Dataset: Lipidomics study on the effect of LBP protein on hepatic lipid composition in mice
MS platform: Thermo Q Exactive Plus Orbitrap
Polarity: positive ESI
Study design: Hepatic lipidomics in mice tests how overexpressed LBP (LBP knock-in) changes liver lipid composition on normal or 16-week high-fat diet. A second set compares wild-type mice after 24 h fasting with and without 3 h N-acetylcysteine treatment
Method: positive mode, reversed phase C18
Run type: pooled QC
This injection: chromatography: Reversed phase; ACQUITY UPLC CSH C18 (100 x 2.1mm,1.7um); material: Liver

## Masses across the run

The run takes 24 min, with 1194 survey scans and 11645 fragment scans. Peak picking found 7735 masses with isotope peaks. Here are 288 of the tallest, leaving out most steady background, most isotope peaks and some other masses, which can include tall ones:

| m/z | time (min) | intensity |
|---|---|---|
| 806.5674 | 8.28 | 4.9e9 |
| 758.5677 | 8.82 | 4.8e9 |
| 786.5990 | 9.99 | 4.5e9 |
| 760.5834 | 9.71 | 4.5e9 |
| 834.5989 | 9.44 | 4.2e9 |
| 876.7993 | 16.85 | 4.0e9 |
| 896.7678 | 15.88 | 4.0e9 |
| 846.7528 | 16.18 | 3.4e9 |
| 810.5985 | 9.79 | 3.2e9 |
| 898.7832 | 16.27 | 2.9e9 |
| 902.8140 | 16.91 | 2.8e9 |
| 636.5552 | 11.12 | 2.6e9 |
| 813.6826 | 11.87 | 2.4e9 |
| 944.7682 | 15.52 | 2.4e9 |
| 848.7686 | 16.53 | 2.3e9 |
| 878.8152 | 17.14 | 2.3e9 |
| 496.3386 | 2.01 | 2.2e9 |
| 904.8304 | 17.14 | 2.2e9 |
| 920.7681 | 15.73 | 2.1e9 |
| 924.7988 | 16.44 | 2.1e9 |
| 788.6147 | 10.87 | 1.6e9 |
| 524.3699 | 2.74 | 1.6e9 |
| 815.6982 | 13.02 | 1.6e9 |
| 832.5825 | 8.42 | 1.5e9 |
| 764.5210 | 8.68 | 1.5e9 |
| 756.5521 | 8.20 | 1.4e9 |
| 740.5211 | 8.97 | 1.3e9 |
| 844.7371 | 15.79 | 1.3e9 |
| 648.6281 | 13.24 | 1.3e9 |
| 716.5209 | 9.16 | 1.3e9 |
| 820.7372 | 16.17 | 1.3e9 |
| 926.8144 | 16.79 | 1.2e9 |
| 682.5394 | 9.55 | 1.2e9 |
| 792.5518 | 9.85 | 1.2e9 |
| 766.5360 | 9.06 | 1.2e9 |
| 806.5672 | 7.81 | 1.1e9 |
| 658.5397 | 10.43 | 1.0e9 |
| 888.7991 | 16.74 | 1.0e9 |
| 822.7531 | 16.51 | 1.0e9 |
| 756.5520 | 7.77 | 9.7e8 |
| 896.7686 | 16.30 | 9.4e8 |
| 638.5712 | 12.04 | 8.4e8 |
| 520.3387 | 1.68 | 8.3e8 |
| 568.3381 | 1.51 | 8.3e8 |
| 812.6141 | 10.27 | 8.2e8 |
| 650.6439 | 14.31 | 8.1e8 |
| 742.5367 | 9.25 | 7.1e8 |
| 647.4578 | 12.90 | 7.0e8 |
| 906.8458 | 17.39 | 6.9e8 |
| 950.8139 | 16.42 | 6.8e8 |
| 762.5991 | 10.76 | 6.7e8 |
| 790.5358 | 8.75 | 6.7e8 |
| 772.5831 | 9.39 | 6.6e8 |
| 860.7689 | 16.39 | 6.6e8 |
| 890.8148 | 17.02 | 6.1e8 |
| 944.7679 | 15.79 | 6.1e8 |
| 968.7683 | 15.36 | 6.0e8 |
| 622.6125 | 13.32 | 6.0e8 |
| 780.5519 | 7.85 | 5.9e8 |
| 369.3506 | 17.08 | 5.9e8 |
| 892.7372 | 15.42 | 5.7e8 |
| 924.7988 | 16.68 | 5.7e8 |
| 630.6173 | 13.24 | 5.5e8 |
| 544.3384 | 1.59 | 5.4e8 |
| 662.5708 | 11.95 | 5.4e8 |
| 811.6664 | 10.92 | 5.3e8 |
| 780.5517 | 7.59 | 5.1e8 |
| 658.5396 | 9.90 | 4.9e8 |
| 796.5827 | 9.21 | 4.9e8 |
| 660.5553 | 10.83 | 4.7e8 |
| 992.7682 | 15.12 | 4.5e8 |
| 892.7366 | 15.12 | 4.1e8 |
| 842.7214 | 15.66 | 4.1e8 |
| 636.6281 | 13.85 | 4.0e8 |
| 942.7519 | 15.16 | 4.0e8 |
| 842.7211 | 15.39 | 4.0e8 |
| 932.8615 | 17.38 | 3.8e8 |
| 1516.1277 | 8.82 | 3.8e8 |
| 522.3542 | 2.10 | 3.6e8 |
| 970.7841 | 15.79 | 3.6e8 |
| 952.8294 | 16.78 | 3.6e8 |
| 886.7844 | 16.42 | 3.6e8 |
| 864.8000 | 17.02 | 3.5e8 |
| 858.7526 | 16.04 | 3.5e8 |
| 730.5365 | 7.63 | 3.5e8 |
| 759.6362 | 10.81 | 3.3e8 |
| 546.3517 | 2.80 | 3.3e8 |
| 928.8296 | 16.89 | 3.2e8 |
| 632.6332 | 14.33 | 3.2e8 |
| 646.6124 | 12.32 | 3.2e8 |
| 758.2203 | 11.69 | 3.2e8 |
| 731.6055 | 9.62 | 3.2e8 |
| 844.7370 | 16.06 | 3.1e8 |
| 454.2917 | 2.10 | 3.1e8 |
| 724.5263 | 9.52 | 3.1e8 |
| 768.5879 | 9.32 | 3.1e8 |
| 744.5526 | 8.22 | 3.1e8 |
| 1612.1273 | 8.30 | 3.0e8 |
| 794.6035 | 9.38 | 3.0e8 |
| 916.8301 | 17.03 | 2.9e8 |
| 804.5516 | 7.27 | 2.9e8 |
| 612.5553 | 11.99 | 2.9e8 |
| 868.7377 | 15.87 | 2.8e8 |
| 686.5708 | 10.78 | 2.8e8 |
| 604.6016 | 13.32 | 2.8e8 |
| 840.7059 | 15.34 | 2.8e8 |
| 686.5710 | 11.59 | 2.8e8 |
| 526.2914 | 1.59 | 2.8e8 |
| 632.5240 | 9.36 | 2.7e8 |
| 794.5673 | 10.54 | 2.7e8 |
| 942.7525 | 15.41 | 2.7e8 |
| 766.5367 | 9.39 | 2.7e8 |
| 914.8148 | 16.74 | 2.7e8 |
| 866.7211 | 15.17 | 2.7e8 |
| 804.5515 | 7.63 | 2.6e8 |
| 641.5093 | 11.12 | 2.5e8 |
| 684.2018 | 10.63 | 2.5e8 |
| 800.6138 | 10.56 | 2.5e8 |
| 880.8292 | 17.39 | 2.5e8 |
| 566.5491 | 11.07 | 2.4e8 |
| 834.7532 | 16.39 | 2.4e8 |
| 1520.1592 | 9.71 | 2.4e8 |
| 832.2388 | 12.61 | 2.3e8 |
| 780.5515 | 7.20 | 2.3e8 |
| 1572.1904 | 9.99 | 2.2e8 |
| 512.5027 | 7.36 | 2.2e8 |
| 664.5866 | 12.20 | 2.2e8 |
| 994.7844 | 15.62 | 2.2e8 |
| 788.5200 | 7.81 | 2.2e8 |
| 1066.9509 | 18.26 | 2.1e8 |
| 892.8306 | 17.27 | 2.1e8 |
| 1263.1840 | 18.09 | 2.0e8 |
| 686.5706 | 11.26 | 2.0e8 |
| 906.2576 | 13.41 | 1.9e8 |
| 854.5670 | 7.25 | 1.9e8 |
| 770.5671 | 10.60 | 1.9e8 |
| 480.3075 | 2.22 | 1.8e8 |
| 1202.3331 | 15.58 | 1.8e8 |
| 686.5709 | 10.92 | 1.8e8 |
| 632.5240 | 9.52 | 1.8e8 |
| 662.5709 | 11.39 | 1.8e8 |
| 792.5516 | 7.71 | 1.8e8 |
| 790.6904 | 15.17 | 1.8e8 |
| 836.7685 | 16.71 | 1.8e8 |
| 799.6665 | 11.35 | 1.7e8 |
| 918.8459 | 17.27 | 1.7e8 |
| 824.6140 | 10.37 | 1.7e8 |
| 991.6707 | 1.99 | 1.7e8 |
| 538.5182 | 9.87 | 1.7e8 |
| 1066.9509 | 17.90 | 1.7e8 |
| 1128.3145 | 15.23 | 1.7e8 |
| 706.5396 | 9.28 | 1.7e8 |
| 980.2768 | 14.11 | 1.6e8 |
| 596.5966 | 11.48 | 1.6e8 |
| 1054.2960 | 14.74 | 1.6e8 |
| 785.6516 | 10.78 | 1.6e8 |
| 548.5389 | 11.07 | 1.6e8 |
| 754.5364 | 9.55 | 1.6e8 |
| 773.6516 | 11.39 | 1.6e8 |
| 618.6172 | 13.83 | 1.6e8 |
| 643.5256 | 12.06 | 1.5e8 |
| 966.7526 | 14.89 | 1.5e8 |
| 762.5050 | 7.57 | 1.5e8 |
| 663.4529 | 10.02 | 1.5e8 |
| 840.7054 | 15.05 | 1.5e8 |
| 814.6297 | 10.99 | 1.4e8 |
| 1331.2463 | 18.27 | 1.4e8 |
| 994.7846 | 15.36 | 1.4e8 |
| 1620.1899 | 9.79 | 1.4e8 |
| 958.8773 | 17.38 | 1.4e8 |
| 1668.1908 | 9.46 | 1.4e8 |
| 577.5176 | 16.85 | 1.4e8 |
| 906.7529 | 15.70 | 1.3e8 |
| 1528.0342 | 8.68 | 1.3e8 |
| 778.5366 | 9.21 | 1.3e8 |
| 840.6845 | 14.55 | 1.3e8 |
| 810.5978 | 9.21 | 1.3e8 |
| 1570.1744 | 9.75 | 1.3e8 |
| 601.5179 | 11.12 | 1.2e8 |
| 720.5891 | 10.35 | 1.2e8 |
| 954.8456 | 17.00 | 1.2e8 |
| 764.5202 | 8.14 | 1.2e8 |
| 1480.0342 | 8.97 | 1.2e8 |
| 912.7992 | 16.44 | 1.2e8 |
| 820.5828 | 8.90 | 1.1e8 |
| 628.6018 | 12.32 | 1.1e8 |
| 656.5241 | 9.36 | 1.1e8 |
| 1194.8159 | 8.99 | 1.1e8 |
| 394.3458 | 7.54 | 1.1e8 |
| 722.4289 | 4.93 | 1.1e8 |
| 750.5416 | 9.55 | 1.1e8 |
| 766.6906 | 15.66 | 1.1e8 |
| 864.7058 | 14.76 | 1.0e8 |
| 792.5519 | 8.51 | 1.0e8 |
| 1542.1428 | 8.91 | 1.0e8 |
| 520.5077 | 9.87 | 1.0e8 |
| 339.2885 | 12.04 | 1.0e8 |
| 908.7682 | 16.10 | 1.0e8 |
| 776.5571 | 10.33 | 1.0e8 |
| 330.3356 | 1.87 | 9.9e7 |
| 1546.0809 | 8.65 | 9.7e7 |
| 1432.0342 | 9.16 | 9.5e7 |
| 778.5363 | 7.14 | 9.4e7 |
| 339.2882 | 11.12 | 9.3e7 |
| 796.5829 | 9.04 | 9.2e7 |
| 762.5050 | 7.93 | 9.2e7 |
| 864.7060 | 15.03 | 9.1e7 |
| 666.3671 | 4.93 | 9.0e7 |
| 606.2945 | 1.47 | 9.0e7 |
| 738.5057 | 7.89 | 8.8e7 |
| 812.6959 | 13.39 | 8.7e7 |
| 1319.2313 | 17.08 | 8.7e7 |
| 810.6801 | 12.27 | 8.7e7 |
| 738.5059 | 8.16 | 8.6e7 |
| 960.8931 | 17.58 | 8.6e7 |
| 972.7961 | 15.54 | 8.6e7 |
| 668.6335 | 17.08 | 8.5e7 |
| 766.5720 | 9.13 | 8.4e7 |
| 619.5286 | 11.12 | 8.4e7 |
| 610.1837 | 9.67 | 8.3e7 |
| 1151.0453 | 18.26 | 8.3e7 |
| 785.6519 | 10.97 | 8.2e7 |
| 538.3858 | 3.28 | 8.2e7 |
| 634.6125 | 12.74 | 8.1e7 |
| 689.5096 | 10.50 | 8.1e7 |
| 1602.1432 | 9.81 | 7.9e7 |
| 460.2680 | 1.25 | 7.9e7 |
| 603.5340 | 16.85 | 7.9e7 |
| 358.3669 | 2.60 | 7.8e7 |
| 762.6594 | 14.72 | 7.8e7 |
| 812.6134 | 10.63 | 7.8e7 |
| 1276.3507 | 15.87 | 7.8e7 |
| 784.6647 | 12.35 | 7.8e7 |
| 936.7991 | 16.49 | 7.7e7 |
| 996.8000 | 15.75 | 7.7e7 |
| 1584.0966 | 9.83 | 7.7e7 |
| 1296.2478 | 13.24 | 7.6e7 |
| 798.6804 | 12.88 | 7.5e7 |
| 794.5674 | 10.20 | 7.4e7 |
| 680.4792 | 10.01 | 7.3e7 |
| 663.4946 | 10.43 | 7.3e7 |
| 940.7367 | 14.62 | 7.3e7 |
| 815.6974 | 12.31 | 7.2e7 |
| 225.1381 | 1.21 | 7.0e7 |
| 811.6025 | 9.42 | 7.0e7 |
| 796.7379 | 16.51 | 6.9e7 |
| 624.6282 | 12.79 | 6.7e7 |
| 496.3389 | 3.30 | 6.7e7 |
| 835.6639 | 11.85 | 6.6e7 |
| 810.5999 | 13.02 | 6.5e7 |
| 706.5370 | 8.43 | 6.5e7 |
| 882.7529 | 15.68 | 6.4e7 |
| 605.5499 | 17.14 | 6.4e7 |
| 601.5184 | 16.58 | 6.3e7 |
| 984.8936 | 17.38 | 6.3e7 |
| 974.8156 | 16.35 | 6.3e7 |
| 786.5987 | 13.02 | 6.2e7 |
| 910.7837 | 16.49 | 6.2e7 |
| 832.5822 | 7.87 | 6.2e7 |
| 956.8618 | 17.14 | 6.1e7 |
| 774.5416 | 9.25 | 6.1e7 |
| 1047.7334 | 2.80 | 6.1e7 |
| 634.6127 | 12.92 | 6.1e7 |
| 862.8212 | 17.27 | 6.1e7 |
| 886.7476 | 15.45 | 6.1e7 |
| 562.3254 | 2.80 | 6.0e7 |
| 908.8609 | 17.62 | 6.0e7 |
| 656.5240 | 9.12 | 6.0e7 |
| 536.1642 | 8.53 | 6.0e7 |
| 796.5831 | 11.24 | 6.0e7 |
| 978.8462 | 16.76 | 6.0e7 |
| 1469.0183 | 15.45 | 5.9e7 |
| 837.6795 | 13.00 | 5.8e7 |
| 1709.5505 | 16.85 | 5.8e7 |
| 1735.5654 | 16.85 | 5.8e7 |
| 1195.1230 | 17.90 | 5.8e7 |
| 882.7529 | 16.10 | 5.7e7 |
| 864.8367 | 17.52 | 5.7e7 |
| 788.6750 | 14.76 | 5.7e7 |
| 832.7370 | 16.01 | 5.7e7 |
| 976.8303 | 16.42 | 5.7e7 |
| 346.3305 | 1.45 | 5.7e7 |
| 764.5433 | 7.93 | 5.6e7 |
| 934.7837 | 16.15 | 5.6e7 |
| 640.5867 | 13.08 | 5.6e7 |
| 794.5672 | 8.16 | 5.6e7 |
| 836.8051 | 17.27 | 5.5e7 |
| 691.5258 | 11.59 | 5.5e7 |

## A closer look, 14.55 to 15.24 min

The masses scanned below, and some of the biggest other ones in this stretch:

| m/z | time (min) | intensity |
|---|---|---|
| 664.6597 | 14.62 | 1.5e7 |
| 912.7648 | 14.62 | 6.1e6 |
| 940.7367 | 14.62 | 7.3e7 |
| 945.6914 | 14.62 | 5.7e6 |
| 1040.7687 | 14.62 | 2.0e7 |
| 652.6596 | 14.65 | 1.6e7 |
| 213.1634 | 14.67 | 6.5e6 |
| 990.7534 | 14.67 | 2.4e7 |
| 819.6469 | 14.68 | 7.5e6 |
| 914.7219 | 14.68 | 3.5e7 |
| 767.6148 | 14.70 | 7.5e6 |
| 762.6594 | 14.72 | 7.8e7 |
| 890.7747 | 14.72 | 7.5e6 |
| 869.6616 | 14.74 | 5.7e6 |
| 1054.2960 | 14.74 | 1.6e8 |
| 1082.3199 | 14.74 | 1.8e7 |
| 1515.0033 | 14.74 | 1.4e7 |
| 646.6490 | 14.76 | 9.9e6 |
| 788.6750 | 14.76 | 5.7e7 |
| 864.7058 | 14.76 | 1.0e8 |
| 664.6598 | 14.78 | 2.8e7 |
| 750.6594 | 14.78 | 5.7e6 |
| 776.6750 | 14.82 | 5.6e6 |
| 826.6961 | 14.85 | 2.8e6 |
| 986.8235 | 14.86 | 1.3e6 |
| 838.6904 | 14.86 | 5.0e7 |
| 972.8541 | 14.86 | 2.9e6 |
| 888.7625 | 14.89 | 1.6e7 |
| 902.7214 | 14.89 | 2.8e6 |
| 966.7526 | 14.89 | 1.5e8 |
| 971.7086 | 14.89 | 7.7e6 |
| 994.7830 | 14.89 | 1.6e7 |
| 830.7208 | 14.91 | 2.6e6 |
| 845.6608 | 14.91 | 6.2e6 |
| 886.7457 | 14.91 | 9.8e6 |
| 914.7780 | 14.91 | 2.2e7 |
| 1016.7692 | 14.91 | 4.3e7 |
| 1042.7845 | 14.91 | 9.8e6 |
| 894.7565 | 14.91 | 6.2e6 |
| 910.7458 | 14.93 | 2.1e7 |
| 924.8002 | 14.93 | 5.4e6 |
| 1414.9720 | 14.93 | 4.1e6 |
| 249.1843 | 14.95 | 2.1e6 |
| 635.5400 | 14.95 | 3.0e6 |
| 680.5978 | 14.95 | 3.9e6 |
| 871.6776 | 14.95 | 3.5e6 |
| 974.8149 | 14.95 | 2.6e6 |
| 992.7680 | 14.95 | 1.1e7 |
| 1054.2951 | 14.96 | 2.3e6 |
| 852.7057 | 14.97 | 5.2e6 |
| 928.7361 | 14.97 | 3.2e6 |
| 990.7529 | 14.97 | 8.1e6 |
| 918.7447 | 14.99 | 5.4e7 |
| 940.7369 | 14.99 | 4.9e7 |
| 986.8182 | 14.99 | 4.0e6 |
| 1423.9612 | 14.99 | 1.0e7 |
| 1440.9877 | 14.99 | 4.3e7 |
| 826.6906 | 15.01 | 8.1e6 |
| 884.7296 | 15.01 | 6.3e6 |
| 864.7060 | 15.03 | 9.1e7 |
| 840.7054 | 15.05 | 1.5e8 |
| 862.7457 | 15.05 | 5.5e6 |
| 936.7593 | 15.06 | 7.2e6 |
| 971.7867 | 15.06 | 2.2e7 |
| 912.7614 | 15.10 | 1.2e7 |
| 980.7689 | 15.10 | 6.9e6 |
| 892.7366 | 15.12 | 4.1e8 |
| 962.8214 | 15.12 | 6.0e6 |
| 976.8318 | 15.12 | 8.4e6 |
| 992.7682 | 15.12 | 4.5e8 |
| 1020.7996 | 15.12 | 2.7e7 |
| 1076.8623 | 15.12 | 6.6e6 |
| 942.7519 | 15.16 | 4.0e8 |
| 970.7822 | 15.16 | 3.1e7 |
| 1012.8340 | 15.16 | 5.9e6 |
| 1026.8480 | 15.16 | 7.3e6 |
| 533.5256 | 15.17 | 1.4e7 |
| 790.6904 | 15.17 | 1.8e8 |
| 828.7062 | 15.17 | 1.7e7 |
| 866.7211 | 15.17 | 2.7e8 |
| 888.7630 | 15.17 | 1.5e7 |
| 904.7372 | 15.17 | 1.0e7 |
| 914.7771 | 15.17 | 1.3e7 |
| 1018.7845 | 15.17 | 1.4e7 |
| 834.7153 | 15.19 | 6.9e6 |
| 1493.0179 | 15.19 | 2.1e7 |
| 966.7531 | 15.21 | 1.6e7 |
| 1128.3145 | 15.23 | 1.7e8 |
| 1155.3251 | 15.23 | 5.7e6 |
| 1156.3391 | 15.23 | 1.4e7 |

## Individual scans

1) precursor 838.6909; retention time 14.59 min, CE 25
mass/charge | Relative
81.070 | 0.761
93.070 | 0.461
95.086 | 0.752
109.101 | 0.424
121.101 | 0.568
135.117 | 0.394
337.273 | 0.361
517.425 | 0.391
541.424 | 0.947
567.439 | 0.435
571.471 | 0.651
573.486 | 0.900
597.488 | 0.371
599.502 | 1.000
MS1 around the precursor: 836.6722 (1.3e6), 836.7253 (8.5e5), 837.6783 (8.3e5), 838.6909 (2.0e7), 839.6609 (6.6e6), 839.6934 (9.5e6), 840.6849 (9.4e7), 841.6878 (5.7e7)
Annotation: Lipid: TG 50:7 (C53H88O6, [M+NH4]+). Only the total of carbons and double bonds is known.
Peak assignments: 81.070: C6H9+; 93.070: C7H9+; 95.086: C7H11+; 109.101: C8H13+; 121.101: C9H13+; 135.117: C10H15+; 517.425: C33H57O4+; 541.424: C35H57O4+; 571.471: C37H63O4+; 573.486: C37H65O4+; 597.488: C39H65O4+; 599.502: C39H67O4+

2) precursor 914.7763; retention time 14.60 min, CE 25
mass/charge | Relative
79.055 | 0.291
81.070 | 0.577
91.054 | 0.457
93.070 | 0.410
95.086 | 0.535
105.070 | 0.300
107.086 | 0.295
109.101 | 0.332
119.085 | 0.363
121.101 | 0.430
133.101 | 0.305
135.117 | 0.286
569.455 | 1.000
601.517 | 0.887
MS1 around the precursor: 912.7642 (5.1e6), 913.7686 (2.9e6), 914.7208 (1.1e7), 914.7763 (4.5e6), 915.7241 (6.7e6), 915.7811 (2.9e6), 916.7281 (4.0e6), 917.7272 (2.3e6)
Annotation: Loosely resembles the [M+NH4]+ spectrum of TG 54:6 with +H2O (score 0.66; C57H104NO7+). Small ions: 135.117 C10H15+, 133.101 C10H13+, 121.101 C9H13+, 119.085 C9H11+, 109.101 C8H13+, 107.086 C8H11+, 105.070 C8H9+, 95.086 C7H11+, 93.070 C7H9+, 91.054 C7H7+, 81.070 C6H9+, 79.055 C6H7+. Possible markers: 91.054 (benzyl or tropylium). The spectrum may be mixed.

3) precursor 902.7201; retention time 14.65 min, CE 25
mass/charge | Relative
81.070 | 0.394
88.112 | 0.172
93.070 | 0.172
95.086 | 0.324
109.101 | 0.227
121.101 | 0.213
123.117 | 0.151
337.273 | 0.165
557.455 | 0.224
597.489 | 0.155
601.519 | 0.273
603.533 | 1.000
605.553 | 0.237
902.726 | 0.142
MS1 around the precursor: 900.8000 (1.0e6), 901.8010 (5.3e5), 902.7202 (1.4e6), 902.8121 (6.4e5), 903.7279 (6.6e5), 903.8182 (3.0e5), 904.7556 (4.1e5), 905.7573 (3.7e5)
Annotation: Ion formula probably C53H101KNO7+. This ion alone may not settle the call.
Peak assignments: 81.070: C6H9+; 88.112: C5H14N+; 93.070: C7H9+; 95.086: C7H11+; 109.101: C8H13+; 121.101: C9H13+; 123.117: C9H15+; 337.273: C21H37O3+; 601.519: C39H69O4+; 603.533: C39H71O4+; 605.553: C39H73O4+; 902.726: precursor

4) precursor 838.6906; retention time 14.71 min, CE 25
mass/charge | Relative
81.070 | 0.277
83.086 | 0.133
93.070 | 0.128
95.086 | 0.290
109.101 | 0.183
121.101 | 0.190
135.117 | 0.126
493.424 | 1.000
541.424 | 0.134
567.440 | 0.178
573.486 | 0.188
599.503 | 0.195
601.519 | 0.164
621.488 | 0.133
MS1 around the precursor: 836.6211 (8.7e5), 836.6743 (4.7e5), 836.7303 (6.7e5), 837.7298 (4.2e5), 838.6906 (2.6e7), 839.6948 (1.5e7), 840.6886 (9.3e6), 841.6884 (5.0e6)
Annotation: Likely formula C53H88O6 ([M+NH4]+, ion C53H92NO6+). Likely class: Glycerolipids.
Peak assignments: 81.070: C6H9+; 83.086: C6H11+; 93.070: C7H9+; 95.086: C7H11+; 109.101: C8H13+; 121.101: C9H13+; 135.117: C10H15+; 493.424: C31H57O4+; 541.424: C35H57O4+; 567.440: C37H59O4+; 599.503: C39H67O4+; 601.519: C39H69O4+; 621.488: C41H65O4+

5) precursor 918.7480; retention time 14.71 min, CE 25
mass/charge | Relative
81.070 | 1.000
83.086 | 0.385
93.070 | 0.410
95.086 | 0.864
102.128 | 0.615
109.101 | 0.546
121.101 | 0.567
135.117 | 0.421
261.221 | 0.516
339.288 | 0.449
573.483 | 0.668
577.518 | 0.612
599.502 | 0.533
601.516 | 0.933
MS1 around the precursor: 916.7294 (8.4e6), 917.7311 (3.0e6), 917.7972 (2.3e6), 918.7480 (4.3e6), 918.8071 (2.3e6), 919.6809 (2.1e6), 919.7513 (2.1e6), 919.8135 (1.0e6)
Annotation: Ion formula probably C59H100NO6+. A better scan would help confirm this.
Peak assignments: 81.070: C6H9+; 83.086: C6H11+; 93.070: C7H9+; 95.086: C7H11+; 109.101: C8H13+; 121.101: C9H13+; 135.117: C10H15+; 577.518: C37H69O4+

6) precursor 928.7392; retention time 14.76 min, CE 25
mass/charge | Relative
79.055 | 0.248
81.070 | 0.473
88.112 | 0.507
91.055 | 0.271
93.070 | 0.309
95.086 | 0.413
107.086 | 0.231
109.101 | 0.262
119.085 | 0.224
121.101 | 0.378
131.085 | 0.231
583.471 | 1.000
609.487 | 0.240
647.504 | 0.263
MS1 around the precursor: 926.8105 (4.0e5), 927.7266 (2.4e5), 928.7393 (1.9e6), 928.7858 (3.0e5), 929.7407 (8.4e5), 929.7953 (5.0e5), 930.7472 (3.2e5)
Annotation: Composition C60H98NO6+; not identified further. Likely class: Glycerolipids.
Peak assignments: 79.055: C6H7+; 81.070: C6H9+; 91.055: C7H7+; 93.070: C7H9+; 95.086: C7H11+; 107.086: C8H11+; 109.101: C8H13+; 119.085: C9H11+; 121.101: C9H13+; 131.085: C10H11+; 583.471: C38H63O4+; 609.487: C40H65O4+; 647.504: C43H67O4+

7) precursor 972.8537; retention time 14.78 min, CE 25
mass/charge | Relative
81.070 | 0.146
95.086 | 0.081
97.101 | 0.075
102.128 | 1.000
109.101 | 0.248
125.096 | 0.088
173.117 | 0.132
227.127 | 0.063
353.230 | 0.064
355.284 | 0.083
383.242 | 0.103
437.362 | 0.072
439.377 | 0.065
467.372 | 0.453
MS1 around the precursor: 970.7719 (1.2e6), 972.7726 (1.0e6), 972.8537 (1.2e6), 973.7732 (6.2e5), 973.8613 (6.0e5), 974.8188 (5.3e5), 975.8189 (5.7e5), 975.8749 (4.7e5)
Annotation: Small ions: 109.101 C8H13+, 102.128 C6H16N+, 97.101 C7H13+, 95.086 C7H11+, 81.070 C6H9+.

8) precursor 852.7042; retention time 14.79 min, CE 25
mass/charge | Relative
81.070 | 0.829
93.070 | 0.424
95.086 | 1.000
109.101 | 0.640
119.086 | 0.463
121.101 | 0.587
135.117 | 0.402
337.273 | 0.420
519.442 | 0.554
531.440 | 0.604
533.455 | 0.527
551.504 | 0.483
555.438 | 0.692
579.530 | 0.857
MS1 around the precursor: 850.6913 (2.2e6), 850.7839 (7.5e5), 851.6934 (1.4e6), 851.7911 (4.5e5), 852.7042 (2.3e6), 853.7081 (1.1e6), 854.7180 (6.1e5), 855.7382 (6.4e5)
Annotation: triacylglycerol; TG 51:7; C54H90O6; [M+NH4]+. Only the total of carbons and double bonds is known.
Peak assignments: 81.070: C6H9+; 93.070: C7H9+; 95.086: C7H11+; 109.101: C8H13+; 119.086: C9H11+; 121.101: C9H13+; 135.117: C10H15+; 337.273: C21H37O3+; 519.442: C33H59O4+; 531.440: C34H59O4+; 533.455: C34H61O4+; 551.504: C35H67O4+

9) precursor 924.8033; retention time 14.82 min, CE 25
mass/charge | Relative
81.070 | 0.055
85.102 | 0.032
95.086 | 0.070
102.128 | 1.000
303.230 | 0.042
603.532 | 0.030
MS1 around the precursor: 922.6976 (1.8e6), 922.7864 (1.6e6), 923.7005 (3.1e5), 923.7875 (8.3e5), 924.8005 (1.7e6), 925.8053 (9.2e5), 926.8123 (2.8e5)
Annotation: Composition C59H106NO6+; not identified further. Likely class: Glycerolipids.
Peak assignments: 81.070: C6H9+; 95.086: C7H11+

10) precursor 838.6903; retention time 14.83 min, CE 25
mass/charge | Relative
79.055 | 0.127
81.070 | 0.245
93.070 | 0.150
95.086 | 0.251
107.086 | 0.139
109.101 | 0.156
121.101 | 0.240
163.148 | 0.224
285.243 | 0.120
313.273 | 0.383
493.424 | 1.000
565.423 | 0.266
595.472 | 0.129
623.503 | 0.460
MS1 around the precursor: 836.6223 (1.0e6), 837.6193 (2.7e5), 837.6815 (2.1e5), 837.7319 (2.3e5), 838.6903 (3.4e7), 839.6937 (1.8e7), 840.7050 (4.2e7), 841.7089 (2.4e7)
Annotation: Lipid: TG 50:7 (C53H88O6, [M+NH4]+). Only the total of carbons and double bonds is known.
Peak assignments: 79.055: C6H7+; 81.070: C6H9+; 93.070: C7H9+; 95.086: C7H11+; 107.086: C8H11+; 109.101: C8H13+; 121.101: C9H13+; 163.148: C12H19+; 285.243: C17H33O3+; 313.273: C19H37O3+; 493.424: C31H57O4+; 595.472: C39H63O4+; 623.503: C41H67O4+

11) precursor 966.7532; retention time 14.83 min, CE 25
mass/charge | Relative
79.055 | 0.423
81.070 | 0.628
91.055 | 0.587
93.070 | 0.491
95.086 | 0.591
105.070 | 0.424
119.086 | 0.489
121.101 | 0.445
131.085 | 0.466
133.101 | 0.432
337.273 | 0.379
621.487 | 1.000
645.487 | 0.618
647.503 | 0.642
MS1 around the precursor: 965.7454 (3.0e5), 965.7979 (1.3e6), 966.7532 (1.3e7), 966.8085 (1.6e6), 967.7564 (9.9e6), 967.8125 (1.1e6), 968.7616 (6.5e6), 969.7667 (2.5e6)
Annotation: [M+NH4]+ of TG 60:13, C63H96O6 (rule-based lipid annotation). Only the total of carbons and double bonds is known.
Peak assignments: 79.055: C6H7+; 81.070: C6H9+; 91.055: C7H7+; 93.070: C7H9+; 95.086: C7H11+; 105.070: C8H9+; 119.086: C9H11+; 121.101: C9H13+; 131.085: C10H11+; 133.101: C10H13+; 337.273: C21H37O3+; 621.487: C41H65O4+; 645.487: C43H65O4+; 647.503: C43H67O4+

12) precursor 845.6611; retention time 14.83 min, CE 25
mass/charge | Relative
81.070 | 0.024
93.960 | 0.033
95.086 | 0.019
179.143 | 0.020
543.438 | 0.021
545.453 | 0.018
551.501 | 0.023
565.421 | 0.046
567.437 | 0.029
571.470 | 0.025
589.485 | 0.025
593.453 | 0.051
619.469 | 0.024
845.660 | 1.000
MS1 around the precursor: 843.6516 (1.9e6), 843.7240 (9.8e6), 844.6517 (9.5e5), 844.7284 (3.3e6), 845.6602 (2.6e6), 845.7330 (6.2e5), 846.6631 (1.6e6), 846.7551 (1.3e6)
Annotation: Ion formula probably C53H90NaO6+.
Peak assignments: 81.070: C6H9+; 95.086: C7H11+; 179.143: C12H19O+; 543.438: C33H60NaO4+; 545.453: C33H62NaO4+; 551.501: C33H68NaO4+; 567.437: C35H60NaO4+; 571.470: C35H64NaO4+; 589.485: C37H65O5+; 593.453: C37H62NaO4+; 619.469: C39H64NaO4+; 845.660: precursor

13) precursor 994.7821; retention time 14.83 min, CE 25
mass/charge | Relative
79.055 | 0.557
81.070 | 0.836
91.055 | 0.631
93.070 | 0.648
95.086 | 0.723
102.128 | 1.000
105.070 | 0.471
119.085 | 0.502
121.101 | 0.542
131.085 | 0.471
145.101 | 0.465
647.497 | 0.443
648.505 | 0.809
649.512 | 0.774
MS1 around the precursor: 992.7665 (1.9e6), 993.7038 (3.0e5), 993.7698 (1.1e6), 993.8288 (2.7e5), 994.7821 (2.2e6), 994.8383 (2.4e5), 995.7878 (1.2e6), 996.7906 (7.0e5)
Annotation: Composition C65H104NO6+; not identified further. Likely class: Glycerolipids.
Peak assignments: 79.055: C6H7+; 81.070: C6H9+; 91.055: C7H7+; 93.070: C7H9+; 95.086: C7H11+; 105.070: C8H9+; 119.085: C9H11+; 121.101: C9H13+; 131.085: C10H11+; 145.101: C11H13+

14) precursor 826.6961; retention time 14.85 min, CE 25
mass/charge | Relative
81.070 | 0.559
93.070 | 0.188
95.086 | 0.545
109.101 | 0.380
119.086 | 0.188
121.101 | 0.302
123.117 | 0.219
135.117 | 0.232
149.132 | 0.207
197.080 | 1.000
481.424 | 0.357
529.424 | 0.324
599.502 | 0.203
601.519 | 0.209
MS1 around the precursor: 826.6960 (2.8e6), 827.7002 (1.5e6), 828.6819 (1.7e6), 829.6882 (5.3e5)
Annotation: Small ions: 149.132 C11H17+, 135.117 C10H15+, 123.117 C9H15+, 121.101 C9H13+, 119.086 C9H11+, 109.101 C8H13+, 95.086 C7H11+, 93.070 C7H9+, 81.070 C6H9+.

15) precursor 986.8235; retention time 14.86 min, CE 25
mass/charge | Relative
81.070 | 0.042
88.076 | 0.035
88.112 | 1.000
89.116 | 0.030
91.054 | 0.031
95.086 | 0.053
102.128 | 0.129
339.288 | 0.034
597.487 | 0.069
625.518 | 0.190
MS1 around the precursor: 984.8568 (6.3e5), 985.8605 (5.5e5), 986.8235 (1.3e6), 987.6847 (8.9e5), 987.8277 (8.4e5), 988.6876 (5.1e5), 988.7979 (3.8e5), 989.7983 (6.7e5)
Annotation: Small ions: 102.128 C6H16N+, 95.086 C7H11+, 88.112 C5H14N+.

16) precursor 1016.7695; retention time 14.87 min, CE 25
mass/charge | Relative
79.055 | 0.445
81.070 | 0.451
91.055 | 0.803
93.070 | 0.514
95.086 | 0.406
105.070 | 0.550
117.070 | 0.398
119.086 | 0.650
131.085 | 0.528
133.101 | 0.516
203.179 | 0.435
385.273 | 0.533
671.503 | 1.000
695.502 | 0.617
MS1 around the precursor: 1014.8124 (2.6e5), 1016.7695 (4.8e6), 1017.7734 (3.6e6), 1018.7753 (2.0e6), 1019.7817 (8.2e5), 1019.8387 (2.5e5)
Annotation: Likely formula C67H98O6 ([M+NH4]+, ion C67H102NO6+). Likely class: Glycerolipids.
Peak assignments: 79.055: C6H7+; 81.070: C6H9+; 91.055: C7H7+; 93.070: C7H9+; 95.086: C7H11+; 105.070: C8H9+; 117.070: C9H9+; 119.086: C9H11+; 131.085: C10H11+; 133.101: C10H13+; 203.179: C15H23+; 671.503: C45H67O4+; 695.502: C47H67O4+

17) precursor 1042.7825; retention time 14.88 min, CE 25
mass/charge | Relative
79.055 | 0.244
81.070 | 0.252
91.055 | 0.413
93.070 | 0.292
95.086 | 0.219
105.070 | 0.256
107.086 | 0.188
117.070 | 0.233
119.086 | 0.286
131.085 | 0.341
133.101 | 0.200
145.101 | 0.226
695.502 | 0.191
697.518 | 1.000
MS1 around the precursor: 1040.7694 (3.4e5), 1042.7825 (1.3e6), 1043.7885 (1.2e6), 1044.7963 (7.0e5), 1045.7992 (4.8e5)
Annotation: Likely formula C69H100O6 ([M+NH4]+, ion C69H104NO6+). Likely class: Glycerolipids.
Peak assignments: 79.055: C6H7+; 81.070: C6H9+; 91.055: C7H7+; 93.070: C7H9+; 95.086: C7H11+; 105.070: C8H9+; 107.086: C8H11+; 117.070: C9H9+; 119.086: C9H11+; 131.085: C10H11+; 133.101: C10H13+; 145.101: C11H13+; 695.502: C47H67O4+; 697.518: C47H69O4+

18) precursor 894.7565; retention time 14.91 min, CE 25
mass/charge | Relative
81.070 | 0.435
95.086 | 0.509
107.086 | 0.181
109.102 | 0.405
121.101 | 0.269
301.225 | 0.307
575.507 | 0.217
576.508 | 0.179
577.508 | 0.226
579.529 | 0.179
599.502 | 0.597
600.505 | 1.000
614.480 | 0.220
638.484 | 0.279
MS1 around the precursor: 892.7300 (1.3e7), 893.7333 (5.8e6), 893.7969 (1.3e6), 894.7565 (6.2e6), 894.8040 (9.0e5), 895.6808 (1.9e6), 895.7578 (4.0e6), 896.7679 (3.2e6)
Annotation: Composition C57H100NO6+; not identified further. Likely class: Glycerolipids. A better scan would help confirm this.
Peak assignments: 81.070: C6H9+; 95.086: C7H11+; 107.086: C8H11+; 109.102: C8H13+; 121.101: C9H13+; 577.508: C36H67NO4+•; 599.502: C39H67O4+; 614.480: C38H64NO5+

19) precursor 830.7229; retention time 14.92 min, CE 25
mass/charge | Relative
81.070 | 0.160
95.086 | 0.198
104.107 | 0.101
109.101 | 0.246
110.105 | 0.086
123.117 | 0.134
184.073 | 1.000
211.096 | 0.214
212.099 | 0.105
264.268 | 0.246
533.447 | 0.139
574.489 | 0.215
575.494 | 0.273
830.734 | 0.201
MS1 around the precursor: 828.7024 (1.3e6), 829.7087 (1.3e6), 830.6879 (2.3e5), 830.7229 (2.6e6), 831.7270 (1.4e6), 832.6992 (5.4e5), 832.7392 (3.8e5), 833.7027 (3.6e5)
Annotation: Small ions: 123.117 C9H15+, 109.101 C8H13+, 104.107 C5H14NO+, 95.086 C7H11+, 81.070 C6H9+.

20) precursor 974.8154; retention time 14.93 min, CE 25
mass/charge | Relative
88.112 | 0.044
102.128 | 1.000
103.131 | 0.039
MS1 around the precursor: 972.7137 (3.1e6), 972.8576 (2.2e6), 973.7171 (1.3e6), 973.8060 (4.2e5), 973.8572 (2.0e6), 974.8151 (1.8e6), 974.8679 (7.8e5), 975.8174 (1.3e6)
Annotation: Ion formula probably C63H108NO6+. Likely class: Glycerolipids.

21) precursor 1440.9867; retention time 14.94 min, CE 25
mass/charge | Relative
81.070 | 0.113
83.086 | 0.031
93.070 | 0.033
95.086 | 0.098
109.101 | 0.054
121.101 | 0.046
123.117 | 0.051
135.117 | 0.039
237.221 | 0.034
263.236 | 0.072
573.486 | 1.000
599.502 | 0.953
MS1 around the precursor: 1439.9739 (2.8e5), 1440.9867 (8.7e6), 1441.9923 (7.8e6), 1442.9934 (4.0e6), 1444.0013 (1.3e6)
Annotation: Ion formula probably C79H144NO17P2+. Some main peaks are unassigned, so the spectrum may be mixed.

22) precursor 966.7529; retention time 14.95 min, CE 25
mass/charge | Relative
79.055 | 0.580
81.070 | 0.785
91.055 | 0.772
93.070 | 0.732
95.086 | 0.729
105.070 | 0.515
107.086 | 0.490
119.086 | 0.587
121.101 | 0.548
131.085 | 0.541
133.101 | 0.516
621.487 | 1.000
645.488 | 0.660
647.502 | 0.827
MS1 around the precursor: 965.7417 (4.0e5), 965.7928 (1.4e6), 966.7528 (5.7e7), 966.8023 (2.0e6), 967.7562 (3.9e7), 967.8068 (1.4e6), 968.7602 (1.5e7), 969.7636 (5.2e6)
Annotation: triacylglycerol; TG 60:13; C63H96O6; [M+NH4]+. Only the total of carbons and double bonds is known.
Peak assignments: 79.055: C6H7+; 81.070: C6H9+; 91.055: C7H7+; 93.070: C7H9+; 95.086: C7H11+; 105.070: C8H9+; 107.086: C8H11+; 119.086: C9H11+; 121.101: C9H13+; 131.085: C10H11+; 133.101: C10H13+; 621.487: C41H65O4+; 645.488: C43H65O4+; 647.502: C43H67O4+

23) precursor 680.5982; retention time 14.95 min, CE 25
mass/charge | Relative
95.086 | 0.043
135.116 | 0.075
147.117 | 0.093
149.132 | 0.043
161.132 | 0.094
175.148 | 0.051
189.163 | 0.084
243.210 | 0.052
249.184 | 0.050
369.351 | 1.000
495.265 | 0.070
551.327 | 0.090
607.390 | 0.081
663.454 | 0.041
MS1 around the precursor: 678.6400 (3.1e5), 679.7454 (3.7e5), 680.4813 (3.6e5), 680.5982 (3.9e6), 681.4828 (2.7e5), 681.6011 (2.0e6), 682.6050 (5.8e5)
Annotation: Ranked ion formulas (unconfirmed): C45H78NO3+ 0.23. Small ions: 161.132 C12H17+, 147.117 C11H15+, 135.116 C10H15+.

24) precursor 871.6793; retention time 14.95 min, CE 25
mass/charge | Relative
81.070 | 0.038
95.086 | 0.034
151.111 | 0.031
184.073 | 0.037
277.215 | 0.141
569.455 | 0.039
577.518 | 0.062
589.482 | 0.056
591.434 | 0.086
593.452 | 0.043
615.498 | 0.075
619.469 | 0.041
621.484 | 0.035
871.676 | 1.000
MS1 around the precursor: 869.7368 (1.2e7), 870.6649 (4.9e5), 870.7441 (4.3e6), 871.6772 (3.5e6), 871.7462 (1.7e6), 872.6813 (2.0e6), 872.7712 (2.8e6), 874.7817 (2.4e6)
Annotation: Ion formula probably C55H92NaO6+.
Peak assignments: 81.070: C6H9+; 95.086: C7H11+; 151.111: C10H15O+; 619.469: C39H64NaO4+; 621.484: C39H66NaO4+; 871.676: precursor

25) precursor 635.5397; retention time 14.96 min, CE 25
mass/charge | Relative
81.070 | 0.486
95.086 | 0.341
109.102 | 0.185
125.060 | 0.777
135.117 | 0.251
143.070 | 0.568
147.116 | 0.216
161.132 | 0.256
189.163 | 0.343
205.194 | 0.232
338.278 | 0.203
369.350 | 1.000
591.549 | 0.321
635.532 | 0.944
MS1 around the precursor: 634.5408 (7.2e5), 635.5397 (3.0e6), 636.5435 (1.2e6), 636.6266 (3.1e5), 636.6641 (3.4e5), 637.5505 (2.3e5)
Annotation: Small ions: 135.117 C10H15+, 109.102 C8H13+, 95.086 C7H11+, 81.070 C6H9+.

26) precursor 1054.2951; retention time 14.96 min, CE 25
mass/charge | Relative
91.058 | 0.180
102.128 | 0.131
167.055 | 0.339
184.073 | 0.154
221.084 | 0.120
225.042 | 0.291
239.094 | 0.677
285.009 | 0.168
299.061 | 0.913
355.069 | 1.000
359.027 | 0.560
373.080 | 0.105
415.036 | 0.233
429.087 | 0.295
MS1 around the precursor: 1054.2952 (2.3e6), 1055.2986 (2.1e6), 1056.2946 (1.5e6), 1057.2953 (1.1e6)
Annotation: Reads as siloxane background ion.

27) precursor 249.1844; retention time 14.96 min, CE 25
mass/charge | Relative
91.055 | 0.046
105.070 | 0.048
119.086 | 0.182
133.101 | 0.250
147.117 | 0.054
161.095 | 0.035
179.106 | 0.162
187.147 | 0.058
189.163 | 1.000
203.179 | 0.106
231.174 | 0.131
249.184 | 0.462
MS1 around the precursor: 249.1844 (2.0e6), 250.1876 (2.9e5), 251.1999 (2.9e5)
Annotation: Composition C16H25O2+; not identified further.
Peak assignments: 91.055: C7H7+; 105.070: C8H9+; 119.086: C9H11+; 133.101: C10H13+; 147.117: C11H15+; 179.106: C11H15O2+ (C5H10 lost); 187.147: C14H19+ (C2H6O2 lost); 189.163: C14H21+ (C2H4O2 lost); 203.179: C15H23+ (CH2O2 lost); 231.174: C16H23O+ (H2O lost); 249.184: precursor

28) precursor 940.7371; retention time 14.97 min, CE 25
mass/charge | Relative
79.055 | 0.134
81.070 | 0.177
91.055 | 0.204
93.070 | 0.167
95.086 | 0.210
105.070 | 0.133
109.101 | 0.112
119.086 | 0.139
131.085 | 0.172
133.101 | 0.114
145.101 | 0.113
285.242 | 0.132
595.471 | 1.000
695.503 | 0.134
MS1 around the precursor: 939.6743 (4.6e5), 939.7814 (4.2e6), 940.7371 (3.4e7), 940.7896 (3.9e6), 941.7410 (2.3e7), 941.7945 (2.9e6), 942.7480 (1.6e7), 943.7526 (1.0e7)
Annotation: Lipid: TG 58:12 (C61H94O6, [M+NH4]+).
Peak assignments: 79.055: C6H7+; 81.070: C6H9+; 91.055: C7H7+; 93.070: C7H9+; 95.086: C7H11+; 105.070: C8H9+; 109.101: C8H13+; 119.086: C9H11+; 131.085: C10H11+; 133.101: C10H13+; 145.101: C11H13+; 285.242: C17H33O3+; 595.471: C39H63O4+; 695.503: C47H67O4+

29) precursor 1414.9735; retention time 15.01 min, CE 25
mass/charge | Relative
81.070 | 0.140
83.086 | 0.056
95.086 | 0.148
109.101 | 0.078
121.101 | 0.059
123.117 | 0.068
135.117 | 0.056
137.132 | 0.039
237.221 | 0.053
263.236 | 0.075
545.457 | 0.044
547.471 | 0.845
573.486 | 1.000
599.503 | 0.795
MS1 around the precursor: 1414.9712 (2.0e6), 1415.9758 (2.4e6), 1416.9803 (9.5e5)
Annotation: Ion formula probably C77H142NO17P2+. Some main peaks are unassigned, so the spectrum may be mixed.

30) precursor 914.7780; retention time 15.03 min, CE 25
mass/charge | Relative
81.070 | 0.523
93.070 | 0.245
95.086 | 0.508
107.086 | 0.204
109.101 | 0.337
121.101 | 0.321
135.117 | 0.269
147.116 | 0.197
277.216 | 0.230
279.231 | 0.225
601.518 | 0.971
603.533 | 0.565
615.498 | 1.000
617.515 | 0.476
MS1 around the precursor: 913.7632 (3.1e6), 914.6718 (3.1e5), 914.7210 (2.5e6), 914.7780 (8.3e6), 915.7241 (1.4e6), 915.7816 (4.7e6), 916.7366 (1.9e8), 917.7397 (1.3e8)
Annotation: Ion formula probably C57H104NO7+.
Peak assignments: 81.070: C6H9+; 93.070: C7H9+; 95.086: C7H11+; 107.086: C8H11+; 109.101: C8H13+; 121.101: C9H13+; 135.117: C10H15+; 147.116: C11H15+; 277.216: C18H29O2+; 279.231: C18H31O2+; 601.518: C39H69O4+; 615.498: C39H67O5+; 617.515: C39H69O5+

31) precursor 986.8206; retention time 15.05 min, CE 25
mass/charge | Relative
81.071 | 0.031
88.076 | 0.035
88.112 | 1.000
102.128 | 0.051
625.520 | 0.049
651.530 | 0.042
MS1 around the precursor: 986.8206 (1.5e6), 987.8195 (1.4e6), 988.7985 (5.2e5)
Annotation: Small ions: 102.128 C6H16N+, 88.112 C5H14N+.

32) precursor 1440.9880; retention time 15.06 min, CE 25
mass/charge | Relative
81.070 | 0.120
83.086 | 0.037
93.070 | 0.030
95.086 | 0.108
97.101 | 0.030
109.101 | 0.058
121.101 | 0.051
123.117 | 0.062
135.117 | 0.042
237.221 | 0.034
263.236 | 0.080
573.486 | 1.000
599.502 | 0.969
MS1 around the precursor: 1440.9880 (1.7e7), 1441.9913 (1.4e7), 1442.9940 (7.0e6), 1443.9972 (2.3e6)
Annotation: Ion formula probably C79H144NO17P2+. Some main peaks are unassigned, so the spectrum may be mixed.

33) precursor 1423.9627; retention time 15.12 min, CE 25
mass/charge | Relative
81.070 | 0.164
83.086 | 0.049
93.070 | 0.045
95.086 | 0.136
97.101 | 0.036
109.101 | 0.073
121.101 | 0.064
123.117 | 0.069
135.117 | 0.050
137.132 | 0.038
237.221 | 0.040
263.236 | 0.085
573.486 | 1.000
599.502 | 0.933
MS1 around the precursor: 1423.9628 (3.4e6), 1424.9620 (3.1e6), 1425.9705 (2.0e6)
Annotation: Composition C79H141O17P2+; not identified further. Some main peaks are unassigned, so the spectrum may be mixed.

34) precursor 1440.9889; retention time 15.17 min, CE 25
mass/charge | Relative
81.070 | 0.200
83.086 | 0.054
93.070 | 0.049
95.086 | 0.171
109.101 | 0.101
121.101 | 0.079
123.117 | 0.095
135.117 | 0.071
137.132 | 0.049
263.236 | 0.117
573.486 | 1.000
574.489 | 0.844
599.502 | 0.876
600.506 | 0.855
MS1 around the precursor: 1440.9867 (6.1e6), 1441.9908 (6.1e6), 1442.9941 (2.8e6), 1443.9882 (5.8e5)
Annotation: Ion formula probably C79H144NO17P2+. Some main peaks are unassigned, so the spectrum may be mixed.

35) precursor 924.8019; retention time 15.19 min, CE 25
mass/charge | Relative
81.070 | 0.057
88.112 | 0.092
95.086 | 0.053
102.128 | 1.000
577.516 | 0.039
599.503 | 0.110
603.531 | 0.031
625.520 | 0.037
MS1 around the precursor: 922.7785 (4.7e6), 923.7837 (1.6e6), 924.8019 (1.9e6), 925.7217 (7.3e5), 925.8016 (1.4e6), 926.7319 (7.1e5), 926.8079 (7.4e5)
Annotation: Composition C59H106NO6+; not identified further. Likely class: Glycerolipids.
Peak assignments: 81.070: C6H9+; 95.086: C7H11+; 599.503: C39H67O4+

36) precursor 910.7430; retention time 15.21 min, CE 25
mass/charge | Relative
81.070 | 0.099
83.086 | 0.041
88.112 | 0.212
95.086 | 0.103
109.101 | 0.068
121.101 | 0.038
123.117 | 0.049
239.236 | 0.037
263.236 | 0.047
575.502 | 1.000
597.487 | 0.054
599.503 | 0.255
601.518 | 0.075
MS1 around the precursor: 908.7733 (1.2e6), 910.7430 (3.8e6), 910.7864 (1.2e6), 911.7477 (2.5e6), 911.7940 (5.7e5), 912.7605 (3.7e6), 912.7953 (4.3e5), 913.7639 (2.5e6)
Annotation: Ion formula probably C55H101NNaO7+. This ion alone may not settle the call.
Peak assignments: 81.070: C6H9+; 83.086: C6H11+; 88.112: C5H14N+; 95.086: C7H11+; 109.101: C8H13+; 123.117: C9H15+; 263.236: C18H31O+

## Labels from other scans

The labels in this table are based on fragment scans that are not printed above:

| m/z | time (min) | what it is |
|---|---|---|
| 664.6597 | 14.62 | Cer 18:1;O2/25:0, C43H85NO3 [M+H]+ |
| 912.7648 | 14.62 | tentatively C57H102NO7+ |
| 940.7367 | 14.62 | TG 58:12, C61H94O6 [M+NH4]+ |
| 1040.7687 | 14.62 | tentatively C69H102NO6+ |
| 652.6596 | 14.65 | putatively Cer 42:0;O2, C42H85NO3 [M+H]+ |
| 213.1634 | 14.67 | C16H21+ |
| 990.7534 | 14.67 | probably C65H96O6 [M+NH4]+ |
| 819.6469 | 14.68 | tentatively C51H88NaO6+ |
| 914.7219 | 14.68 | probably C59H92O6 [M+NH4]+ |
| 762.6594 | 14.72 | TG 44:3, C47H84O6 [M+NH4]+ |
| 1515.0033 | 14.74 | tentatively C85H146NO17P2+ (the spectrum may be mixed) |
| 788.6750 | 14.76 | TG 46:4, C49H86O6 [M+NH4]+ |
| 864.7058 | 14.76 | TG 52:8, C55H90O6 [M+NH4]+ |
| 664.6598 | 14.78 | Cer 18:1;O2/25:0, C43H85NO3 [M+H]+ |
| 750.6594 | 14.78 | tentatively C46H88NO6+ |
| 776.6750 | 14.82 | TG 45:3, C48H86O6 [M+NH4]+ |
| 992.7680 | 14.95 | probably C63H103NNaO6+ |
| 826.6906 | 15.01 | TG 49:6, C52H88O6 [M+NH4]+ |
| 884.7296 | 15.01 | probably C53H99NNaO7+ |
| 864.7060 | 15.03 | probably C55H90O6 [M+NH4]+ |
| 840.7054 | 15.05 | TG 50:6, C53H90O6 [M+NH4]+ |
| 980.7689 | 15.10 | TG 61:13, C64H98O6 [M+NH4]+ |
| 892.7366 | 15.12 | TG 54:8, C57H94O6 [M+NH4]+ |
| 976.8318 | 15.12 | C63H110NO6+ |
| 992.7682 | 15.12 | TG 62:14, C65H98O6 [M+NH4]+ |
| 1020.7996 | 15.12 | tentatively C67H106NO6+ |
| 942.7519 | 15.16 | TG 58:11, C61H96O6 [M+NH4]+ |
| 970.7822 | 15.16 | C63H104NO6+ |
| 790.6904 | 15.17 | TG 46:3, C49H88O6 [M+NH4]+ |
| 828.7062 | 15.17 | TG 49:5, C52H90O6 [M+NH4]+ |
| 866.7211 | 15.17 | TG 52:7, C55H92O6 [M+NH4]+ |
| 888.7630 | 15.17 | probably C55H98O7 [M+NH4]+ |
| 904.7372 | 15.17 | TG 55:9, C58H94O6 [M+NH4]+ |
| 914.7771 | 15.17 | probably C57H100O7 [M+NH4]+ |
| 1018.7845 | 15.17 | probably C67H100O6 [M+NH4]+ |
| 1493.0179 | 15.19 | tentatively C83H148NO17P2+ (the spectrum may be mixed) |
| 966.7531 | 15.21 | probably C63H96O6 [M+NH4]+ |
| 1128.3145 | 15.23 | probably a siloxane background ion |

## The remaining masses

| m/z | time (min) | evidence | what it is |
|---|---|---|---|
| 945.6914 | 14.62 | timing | probably [M+Na]+ of the molecule that gives 940.7367 (TG 58:12) |
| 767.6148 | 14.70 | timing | probably [M+Na]+ of the molecule that gives 762.6594 (TG 44:3) |
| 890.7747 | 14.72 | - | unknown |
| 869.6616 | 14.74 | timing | probably [M+Na]+ of the molecule that gives 864.7058 (TG 52:8) |
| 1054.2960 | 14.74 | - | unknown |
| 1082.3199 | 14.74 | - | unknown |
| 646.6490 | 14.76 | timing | probably [M+H-H2O]+ of the molecule that gives 664.6598 (Cer 18:1;O2/25:0) |
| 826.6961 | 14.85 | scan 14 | unknown |
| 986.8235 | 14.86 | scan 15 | unknown |
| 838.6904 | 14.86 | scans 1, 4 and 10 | TG 50:7, C53H88O6 [M+NH4]+ |
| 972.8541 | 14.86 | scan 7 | unknown |
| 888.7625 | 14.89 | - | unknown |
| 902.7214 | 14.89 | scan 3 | tentatively C53H101KNO7+ |
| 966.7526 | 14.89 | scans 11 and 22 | TG 60:13, C63H96O6 [M+NH4]+ |
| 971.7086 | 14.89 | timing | probably [M+Na]+ of the molecule that gives 966.7526 (TG 60:13) |
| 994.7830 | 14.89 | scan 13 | C65H104NO6+ |
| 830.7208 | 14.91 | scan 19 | unknown |
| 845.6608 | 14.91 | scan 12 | tentatively C53H90NaO6+ |
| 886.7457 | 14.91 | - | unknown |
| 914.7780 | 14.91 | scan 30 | tentatively C57H104NO7+ |
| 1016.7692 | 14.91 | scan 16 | probably C67H98O6 [M+NH4]+ |
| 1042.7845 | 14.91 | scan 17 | probably C69H100O6 [M+NH4]+ |
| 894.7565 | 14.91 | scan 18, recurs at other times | probably C57H100NO6+ (perhaps background, or a peak's tail) |
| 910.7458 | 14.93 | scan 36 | tentatively C55H101NNaO7+ |
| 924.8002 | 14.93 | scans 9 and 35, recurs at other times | C59H106NO6+ (perhaps background, or a peak's tail) |
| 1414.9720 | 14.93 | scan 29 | tentatively C77H142NO17P2+ (the spectrum may be mixed) |
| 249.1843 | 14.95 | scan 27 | C16H25O2+ |
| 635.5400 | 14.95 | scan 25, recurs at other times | unknown (perhaps background, or a peak's tail) |
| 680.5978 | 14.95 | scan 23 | unknown |
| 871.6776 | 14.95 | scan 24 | tentatively C55H92NaO6+ |
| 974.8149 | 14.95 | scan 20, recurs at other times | tentatively C63H108NO6+ (perhaps background, or a peak's tail) |
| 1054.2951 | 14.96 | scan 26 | probably a siloxane background ion |
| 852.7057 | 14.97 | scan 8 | TG 51:7, C54H90O6 [M+NH4]+ |
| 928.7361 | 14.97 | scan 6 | C60H98NO6+ |
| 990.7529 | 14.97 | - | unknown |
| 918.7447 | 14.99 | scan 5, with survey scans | probably an isotope peak of 916.7367, and not the ion that its scan alone suggests |
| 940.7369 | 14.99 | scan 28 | TG 58:12, C61H94O6 [M+NH4]+ |
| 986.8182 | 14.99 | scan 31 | unknown |
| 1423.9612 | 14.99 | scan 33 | probably C79H141O17P2+ (the spectrum may be mixed) |
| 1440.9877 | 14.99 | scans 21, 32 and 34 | tentatively C79H144NO17P2+ (the spectrum may be mixed) |
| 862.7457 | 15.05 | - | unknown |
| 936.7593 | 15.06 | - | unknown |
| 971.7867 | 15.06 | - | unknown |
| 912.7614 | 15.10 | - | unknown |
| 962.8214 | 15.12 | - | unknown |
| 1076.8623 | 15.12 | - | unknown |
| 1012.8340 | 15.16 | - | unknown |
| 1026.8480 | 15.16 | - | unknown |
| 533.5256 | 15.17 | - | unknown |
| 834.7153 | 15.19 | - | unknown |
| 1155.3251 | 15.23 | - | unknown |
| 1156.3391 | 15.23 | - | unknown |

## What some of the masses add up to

- At 14.62 min, 2 masses probably come from one molecule, TG 58:12 (C61H94O6): 940.7367 [M+NH4]+ and 945.6914 [M+Na]+.
- At 14.72 min, 2 masses probably come from one molecule, TG 44:3 (C47H84O6): 762.6594 [M+NH4]+ and 767.6148 [M+Na]+.
- At 14.76 min, 2 masses probably come from one molecule, TG 52:8 (C55H90O6): 864.7058 [M+NH4]+ and 869.6616 [M+Na]+.
- At 14.78 min, 2 masses probably come from one molecule, Cer 18:1;O2/25:0 (C43H85NO3): 664.6598 [M+H]+ and 646.6490 [M+H-H2O]+.
- At 14.89 min, 2 masses probably come from one molecule, TG 60:13 (C63H96O6): 966.7526 [M+NH4]+ and 971.7086 [M+Na]+.